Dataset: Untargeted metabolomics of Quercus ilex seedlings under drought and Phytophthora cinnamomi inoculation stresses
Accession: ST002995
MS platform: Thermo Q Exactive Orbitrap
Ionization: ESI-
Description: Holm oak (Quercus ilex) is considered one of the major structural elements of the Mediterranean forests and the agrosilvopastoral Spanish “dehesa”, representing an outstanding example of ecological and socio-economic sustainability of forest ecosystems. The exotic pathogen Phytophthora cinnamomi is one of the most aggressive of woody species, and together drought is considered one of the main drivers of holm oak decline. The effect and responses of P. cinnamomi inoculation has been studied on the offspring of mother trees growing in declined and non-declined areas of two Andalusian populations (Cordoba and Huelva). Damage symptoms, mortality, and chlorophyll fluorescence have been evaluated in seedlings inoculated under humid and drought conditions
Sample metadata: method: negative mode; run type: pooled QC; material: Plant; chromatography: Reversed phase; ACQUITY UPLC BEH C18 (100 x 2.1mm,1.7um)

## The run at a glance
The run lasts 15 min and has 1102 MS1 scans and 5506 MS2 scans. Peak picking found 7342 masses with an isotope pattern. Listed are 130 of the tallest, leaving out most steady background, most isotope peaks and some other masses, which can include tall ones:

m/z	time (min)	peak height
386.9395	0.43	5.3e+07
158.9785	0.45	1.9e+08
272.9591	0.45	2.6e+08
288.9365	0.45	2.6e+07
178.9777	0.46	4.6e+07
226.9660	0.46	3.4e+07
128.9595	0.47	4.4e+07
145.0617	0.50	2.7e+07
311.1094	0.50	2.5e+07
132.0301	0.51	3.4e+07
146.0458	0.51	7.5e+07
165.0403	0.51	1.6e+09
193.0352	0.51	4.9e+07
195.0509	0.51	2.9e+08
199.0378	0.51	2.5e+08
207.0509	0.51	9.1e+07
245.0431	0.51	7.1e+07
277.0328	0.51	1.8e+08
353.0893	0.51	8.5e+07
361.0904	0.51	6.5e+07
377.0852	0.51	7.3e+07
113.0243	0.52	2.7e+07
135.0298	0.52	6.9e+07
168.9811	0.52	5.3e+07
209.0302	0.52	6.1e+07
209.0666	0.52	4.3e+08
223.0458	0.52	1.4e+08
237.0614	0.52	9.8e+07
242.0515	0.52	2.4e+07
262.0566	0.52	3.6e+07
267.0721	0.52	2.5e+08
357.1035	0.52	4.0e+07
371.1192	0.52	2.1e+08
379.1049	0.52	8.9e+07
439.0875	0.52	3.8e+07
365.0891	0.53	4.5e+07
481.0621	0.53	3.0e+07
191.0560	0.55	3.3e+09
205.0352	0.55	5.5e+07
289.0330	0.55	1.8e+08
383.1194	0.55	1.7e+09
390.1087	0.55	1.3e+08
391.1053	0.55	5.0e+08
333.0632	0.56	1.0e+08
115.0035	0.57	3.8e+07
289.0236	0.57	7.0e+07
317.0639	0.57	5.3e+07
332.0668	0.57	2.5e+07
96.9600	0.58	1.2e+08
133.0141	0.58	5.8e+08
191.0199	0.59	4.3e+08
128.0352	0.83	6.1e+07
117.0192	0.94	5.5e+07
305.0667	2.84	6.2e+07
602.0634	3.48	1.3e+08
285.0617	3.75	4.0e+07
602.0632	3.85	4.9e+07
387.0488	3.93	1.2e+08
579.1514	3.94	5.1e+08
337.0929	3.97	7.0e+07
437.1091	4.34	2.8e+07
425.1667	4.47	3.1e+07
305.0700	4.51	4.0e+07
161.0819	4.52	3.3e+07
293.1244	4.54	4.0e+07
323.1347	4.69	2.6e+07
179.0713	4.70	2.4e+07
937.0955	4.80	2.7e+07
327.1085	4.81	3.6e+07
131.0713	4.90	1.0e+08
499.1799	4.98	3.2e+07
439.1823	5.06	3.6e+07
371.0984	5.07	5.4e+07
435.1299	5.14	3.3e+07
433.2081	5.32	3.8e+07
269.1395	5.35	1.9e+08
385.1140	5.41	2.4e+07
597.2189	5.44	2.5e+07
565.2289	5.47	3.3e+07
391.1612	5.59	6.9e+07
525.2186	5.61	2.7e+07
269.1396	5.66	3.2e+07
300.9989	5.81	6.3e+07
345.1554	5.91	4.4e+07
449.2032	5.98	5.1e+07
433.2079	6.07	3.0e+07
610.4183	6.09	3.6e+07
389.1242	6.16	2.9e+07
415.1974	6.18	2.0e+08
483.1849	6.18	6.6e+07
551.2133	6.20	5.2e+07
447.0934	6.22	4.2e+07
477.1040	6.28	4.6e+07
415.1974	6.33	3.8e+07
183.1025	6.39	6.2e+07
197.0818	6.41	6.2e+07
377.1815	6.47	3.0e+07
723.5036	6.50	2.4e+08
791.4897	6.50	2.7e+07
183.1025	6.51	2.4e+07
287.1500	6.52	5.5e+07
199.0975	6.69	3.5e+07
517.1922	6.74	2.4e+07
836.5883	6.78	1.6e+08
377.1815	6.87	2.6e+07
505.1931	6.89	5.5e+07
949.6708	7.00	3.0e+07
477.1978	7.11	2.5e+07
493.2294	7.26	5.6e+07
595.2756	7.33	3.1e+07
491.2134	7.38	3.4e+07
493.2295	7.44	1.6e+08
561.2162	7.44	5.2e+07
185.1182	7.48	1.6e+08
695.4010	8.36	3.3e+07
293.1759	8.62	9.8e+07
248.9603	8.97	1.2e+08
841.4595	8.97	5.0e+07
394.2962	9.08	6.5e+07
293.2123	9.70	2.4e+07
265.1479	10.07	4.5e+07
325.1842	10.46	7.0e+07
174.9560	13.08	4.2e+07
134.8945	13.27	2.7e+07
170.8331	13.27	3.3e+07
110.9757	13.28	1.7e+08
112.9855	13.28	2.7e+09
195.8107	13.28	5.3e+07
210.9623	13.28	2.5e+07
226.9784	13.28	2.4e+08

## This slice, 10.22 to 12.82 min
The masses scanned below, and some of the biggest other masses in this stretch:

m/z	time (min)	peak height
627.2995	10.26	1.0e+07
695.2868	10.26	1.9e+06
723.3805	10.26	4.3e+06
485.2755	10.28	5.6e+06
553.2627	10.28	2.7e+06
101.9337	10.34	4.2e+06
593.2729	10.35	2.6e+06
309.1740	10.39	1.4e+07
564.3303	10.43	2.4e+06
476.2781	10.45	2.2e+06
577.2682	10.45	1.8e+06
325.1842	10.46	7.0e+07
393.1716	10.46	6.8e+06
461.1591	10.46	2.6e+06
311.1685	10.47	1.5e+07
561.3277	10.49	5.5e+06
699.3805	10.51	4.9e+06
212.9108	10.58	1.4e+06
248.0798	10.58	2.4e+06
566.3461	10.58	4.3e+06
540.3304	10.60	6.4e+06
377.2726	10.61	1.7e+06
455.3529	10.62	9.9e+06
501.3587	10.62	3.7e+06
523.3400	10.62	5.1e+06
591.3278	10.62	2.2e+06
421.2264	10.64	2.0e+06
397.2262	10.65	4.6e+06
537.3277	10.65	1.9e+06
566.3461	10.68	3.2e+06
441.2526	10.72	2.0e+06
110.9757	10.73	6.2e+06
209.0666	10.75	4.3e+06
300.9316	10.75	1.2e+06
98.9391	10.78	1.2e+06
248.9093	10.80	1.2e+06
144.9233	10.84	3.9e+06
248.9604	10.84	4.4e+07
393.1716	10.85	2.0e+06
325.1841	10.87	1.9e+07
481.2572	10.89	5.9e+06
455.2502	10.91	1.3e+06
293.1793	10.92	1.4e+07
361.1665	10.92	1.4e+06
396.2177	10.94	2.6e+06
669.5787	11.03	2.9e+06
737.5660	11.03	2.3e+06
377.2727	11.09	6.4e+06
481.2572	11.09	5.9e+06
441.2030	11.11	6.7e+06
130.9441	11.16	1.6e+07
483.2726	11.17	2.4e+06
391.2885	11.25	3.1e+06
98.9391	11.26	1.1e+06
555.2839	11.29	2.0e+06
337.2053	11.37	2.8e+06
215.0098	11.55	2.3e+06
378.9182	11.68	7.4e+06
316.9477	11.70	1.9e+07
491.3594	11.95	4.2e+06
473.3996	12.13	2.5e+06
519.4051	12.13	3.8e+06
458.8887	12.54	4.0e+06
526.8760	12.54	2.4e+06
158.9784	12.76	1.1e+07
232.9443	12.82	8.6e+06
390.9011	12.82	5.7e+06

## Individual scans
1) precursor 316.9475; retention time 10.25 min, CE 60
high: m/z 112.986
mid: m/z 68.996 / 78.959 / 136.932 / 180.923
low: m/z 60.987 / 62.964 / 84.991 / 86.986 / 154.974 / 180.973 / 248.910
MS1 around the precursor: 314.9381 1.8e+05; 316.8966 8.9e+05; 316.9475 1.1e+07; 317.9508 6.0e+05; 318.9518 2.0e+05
Reads as inorganic or metal-containing ion.

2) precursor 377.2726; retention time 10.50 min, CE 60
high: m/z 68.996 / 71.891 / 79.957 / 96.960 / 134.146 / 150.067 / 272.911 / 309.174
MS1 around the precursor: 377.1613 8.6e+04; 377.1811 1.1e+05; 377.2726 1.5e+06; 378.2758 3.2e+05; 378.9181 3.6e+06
Best ion formula, uncertain: C20H41O4S-. Much of the strong signal is not assigned to this ion.

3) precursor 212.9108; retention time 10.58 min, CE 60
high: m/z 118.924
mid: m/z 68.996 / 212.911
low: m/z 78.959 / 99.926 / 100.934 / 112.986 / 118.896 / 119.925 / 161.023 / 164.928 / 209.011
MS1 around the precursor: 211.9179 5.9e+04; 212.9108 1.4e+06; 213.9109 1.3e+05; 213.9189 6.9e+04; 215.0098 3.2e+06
Reads as inorganic or metal-containing ion.

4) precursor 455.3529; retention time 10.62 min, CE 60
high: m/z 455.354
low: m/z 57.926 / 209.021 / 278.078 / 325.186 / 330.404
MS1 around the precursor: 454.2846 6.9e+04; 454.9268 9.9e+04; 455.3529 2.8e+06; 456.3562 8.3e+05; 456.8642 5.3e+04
Best ion formula, uncertain: C30H47O3-.

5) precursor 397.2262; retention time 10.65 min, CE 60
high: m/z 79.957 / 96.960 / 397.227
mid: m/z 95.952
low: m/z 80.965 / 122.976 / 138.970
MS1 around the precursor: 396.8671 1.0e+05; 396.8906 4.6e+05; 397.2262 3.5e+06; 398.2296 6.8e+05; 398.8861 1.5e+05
[M-H]- of C18H38O7S; a weak lead is 2-[2-(2-dodecoxyethoxy)ethoxy]ethyl hydrogen sulfate, CCCCCCCCCCCCOCCOCCOCCOS(=O)(=O)O or something close to it. Class: Organic sulfuric acids and derivatives.
Peak formulas, by exact mass: 96.960 = HO4S- | 122.976 = C2H3O4S- | 397.227 = C18H37O7S- precursor

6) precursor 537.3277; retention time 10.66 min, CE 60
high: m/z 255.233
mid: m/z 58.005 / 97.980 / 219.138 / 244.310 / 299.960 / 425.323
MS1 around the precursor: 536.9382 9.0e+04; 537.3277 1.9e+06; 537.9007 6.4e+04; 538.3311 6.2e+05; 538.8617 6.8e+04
A weak lead: MGMG 16:0, C25H48O9, [M+HCOO]-.
Peak formulas, by exact mass: 255.233 = C16H31O2-

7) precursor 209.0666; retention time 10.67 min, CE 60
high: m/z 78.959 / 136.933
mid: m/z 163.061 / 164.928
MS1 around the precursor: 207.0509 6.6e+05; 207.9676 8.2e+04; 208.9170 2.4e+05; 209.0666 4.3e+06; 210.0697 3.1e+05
Best ion formula, uncertain: C7H13O7-. Much of the strong signal is not assigned to this ion.

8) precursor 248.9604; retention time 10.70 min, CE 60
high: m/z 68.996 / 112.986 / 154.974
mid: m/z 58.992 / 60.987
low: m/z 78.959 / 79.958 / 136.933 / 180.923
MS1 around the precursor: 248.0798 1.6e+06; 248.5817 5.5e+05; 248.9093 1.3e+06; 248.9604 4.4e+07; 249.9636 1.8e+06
Reads as inorganic or metal-containing ion.

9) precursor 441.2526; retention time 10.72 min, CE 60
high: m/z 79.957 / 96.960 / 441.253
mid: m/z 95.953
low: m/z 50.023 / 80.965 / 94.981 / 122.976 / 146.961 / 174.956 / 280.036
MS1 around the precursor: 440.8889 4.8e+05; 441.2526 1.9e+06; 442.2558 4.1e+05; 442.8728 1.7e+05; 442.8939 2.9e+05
[M-H]- of C20H42O8S; a weak lead is CCCCCCCCCCCCOCCOCCOCCOCCOS(=O)(=O)O or something close to it. Class: Organic sulfuric acids and derivatives.
Peak formulas, by exact mass: 96.960 = HO4S- | 122.976 = C2H3O4S- | 441.253 = C20H41O8S- precursor

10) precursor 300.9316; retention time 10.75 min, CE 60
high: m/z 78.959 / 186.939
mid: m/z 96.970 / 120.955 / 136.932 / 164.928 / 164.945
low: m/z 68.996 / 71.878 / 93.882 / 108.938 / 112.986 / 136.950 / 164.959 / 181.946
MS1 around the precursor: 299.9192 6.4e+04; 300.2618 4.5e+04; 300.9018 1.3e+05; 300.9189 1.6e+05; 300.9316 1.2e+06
Reads as inorganic or metal-containing ion.

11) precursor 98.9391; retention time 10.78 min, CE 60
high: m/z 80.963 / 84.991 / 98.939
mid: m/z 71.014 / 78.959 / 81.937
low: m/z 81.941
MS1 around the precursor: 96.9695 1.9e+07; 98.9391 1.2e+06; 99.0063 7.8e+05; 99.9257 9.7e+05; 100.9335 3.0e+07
Reads as inorganic or metal-containing ion.

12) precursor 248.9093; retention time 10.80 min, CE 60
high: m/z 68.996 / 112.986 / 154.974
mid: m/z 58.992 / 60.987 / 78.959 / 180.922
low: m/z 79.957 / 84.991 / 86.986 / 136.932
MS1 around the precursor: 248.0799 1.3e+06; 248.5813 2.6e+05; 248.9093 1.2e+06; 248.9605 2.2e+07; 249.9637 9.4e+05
Reads as inorganic or metal-containing ion. The spectrum may be mixed.

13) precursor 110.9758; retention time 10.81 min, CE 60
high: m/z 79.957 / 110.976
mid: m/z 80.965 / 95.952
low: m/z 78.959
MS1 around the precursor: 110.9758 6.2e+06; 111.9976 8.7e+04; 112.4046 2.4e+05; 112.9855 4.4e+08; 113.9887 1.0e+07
Likely Methyl bisulfate, COS(=O)(=O)O (CH4O4S, [M-H]-). Class: Organic sulfuric acids and derivatives.
Peak formulas, by exact mass: 80.965 = HO3S- (CH2O lost) | 110.976 = CH3O4S- precursor
Possible structures for CH4O4S [M-H]- (probability): 0.81 Methyl bisulfate, COS(=O)(=O)O | 0.19 not listed

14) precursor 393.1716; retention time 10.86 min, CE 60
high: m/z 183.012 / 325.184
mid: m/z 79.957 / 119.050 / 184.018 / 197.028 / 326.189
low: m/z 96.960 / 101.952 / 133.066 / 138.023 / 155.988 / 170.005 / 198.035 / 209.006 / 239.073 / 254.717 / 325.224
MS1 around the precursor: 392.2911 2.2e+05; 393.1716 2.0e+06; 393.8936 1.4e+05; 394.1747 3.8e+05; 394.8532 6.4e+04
Ion C19H30NaO5S-, likely [M-H+HCOONa]- of C18H30O3S; structure open. This ion alone may not settle the call.
Peak formulas, by exact mass: 119.050 = C8H7O- | 183.012 = C8H7O3S- | 197.028 = C9H9O3S- (C10H21NaO2 lost) | 325.184 = C18H29O3S- (CHNaO2 lost)

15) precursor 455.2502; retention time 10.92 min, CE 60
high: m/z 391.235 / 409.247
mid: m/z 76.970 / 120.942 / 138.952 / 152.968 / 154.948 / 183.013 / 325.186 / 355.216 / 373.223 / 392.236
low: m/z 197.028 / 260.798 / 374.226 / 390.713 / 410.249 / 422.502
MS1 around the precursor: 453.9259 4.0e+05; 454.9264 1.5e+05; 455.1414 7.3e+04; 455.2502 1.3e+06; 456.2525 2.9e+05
Neutral losses: CH2O2 + H2O to 391.235. Tentative formulas, best first: C21H35N4O7-, score 0.09.

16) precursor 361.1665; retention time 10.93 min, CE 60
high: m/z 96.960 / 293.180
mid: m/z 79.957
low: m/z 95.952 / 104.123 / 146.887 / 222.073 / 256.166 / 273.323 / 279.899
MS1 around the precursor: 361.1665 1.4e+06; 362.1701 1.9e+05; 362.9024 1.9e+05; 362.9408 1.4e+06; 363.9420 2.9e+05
Ion C15H30NaO6S-, likely [M-H+HCOONa]- of C14H30O4S; structure open. Class: Organic sulfuric acids and derivatives. This ion alone may not settle the call.
Peak formulas, by exact mass: 96.960 = HO4S- | 293.180 = C14H29O4S- (CHNaO2 lost)

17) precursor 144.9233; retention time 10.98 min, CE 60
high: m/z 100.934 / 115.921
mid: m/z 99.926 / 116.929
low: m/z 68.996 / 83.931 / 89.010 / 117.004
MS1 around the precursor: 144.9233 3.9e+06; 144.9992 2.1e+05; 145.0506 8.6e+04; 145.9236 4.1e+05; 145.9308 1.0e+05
Reads as inorganic or metal-containing ion.

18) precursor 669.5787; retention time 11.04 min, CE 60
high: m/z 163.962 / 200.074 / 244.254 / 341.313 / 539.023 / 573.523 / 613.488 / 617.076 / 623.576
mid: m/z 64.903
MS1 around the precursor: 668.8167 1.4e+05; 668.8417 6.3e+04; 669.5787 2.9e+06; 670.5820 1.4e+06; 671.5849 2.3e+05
Best ion formula, uncertain: C39H77N2O6-. Much of the strong signal is not assigned to this ion.

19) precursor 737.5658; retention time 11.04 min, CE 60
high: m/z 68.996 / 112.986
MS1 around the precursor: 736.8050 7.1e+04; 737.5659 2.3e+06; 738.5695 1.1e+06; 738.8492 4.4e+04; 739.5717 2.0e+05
Best ion formula, uncertain: C40H78N2NaO8-. This ion alone may not settle the call.
Peak formulas, by exact mass: 68.996 = CH2NaO2- | 112.986 = C2H2NaO4-

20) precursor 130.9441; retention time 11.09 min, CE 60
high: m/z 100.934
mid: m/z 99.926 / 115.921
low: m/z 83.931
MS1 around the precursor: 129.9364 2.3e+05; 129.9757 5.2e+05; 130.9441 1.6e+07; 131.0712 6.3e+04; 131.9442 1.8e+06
Reads as inorganic or metal-containing ion.

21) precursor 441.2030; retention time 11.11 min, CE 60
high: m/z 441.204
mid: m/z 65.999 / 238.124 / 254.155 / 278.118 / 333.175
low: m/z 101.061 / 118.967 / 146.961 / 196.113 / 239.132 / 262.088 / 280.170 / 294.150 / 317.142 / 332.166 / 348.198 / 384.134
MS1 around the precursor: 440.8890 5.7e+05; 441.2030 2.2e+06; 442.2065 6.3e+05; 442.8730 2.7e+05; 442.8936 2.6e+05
Neutral losses: C8H13NO5 to 238.124. Tentative formulas, best first: C24H29N2O6-, score 0.87. Assuming C24H29N2O6-: fragments: 348.198 C23H26NO2-, 332.166 C22H22NO2-, 294.150 C19H20NO2-, 280.170 C19H22NO-, 278.118 C18H16NO2-, 262.088 C17H12NO2-, 254.155 C17H20NO-, 238.124 C16H16NO-, 196.113 C14H14N-, 101.061 C5H9O2-, 65.999 C3NO-.

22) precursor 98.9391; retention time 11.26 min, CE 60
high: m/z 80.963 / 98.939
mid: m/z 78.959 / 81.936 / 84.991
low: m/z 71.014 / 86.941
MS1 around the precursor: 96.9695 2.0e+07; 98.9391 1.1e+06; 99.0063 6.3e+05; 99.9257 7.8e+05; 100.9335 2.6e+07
Reads as inorganic or metal-containing ion.

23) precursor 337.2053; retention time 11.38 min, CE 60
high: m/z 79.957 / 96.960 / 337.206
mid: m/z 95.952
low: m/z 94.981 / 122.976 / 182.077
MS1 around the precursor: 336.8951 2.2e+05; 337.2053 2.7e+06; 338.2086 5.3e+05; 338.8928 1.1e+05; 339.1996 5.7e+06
[M-H]- of C16H34O5S; probably 2-tetradecoxyethyl hydrogen sulfate, CCCCCCCCCCCCCCOCCOS(=O)(=O)O or a near isomer. Class: Organic sulfuric acids and derivatives.
Peak formulas, by exact mass: 96.960 = HO4S- | 337.206 = C16H33O5S- precursor

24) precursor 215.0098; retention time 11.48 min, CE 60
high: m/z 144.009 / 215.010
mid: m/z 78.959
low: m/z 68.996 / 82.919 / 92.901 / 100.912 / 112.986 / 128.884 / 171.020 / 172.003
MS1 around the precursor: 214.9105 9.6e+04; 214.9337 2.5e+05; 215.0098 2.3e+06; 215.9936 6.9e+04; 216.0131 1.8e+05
Best ion formula, uncertain: C10H3N2O4-. This spectrum alone may not be enough to confirm it.
Possible structures for C10H4N2O4 [M-H]- (probability): 0.31 pyrrolo[3,4-f]isoindole-1,3,5,7-tetrone, O=c1[nH]c(=O)c2cc3c(=O)[nH]c(=O)c3cc12 | 0.06 pyrrolo[3,4-e]isoindole-1,3,6,8-tetrone, O=c1[nH]c(=O)c2c1ccc1c(=O)[nH]c(=O)c12 | 0.04 [1,3]oxazino[4,5-g][3,1]benzoxazine-4,9-dione, O=c1ocnc2cc3c(=O)ocnc3cc12 | 0.04 3,5-diiminofuro[3,4-f][2]benzofuran-1,7-dione, N=c1oc(=O)c2cc3c(=O)oc(=N)c3cc12 | 0.55 not listed

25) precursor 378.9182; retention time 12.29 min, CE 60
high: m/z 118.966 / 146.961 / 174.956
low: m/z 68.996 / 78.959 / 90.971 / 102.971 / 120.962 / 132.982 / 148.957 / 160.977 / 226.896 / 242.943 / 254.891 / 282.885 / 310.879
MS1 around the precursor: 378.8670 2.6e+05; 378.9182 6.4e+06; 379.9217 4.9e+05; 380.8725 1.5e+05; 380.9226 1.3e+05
Reads as inorganic or metal-containing ion.

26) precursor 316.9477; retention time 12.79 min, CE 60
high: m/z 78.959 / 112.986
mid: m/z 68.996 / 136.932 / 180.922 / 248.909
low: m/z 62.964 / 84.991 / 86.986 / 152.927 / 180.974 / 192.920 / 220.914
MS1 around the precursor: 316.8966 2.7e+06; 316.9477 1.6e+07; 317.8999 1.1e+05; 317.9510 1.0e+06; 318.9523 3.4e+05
Reads as inorganic or metal-containing ion.

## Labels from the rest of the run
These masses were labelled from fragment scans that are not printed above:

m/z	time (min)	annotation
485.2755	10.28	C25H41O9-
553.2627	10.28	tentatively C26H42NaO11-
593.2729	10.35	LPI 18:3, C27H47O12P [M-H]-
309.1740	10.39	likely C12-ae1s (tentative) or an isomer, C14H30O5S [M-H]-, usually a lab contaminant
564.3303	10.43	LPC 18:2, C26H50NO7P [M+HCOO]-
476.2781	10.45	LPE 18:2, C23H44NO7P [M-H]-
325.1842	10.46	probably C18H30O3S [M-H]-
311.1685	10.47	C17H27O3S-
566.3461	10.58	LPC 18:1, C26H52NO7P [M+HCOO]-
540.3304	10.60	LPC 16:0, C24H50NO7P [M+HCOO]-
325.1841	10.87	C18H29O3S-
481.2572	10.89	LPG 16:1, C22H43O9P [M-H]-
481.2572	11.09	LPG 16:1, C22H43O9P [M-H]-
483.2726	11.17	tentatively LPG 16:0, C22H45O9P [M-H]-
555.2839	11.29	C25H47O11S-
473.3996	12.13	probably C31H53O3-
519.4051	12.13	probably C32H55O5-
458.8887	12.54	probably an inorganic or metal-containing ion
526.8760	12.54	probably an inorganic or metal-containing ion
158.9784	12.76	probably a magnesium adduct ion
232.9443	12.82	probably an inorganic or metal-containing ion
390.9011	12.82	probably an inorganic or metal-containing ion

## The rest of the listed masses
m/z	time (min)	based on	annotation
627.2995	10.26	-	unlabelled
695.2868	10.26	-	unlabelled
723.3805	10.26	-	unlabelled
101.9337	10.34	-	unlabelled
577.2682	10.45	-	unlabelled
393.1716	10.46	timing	probably [M-H+HCOONa]- of the molecule that gives 325.1842 (C18H30O3S)
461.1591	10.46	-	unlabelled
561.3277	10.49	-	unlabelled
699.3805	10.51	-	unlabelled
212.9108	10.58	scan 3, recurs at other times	probably an inorganic or metal-containing ion (perhaps background, or a peak's tail)
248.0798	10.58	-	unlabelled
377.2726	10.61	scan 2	tentatively C20H41O4S- (the spectrum may be mixed)
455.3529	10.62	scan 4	tentatively C30H47O3-, which with 501.3587 and 523.3400 fits [M-H]- of C30H48O3
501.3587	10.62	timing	probably [M+HCOO]- of the molecule that gives 455.3529 (tentatively C30H48O3)
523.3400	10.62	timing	probably [M-H+HCOONa]- of the molecule that gives 455.3529 (tentatively C30H48O3)
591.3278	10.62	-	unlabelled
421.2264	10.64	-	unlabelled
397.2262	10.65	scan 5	tentatively 2-[2-(2-dodecoxyethoxy)ethoxy]ethyl hydrogen sulfate or an isomer, C18H38O7S [M-H]-, usually a lab contaminant
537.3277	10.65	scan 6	tentatively MGMG 16:0, C25H48O9 [M+HCOO]-
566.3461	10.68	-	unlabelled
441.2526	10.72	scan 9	tentatively CCCCCCCCCCCCOCCOCCOCCOCCOS(=O)(=O)O or an isomer, C20H42O8S [M-H]-, usually a lab contaminant
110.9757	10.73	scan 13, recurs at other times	likely Methyl bisulfate, CH4O4S [M-H]- (perhaps background, or a peak's tail)
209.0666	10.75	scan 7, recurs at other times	tentatively C7H13O7- (the spectrum may be mixed) (perhaps background, or a peak's tail)
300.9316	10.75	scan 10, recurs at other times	probably an inorganic or metal-containing ion (perhaps background, or a peak's tail)
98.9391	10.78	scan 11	probably an inorganic or metal-containing ion
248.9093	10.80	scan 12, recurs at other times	probably an inorganic or metal-containing ion (perhaps background, or a peak's tail)
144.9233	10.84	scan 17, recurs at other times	probably an inorganic or metal-containing ion (perhaps background, or a peak's tail)
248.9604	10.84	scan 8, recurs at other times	probably an inorganic or metal-containing ion (perhaps background, or a peak's tail)
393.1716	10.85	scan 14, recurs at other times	probably C18H30O3S [M-H+HCOONa]- (perhaps background, or a peak's tail)
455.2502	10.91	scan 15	unlabelled
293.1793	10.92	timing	probably [M-H]- of the molecule that gives 361.1665 (C14H30O4S)
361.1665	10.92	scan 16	probably C14H30O4S [M-H+HCOONa]-
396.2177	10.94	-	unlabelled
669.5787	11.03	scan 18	tentatively C39H77N2O6- (the spectrum may be mixed)
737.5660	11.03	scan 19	tentatively C40H78N2NaO8-
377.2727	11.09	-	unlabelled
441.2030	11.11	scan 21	unlabelled
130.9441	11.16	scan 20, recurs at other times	probably an inorganic or metal-containing ion (perhaps background, or a peak's tail)
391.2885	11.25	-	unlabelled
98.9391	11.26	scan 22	probably an inorganic or metal-containing ion
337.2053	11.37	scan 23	likely 2-tetradecoxyethyl hydrogen sulfate or an isomer, C16H34O5S [M-H]-, usually a lab contaminant
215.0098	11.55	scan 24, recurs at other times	tentatively C10H3N2O4- (perhaps background, or a peak's tail)
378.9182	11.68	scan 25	probably an inorganic or metal-containing ion
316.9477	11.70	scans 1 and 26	probably an inorganic or metal-containing ion
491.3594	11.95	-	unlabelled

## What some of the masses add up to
- At 10.46 min, 2 masses probably come from one molecule, C18H30O3S: 325.1842 [M-H]- and 393.1716 [M-H+HCOONa]-.
- At 10.62 min, 3 masses probably come from one molecule, C30H48O3: 455.3529 [M-H]-, 501.3587 [M+HCOO]- and 523.3400 [M-H+HCOONa]-.
- At 10.92 min, 2 masses probably come from one molecule, C14H30O4S: 361.1665 [M-H+HCOONa]- and 293.1793 [M-H]-.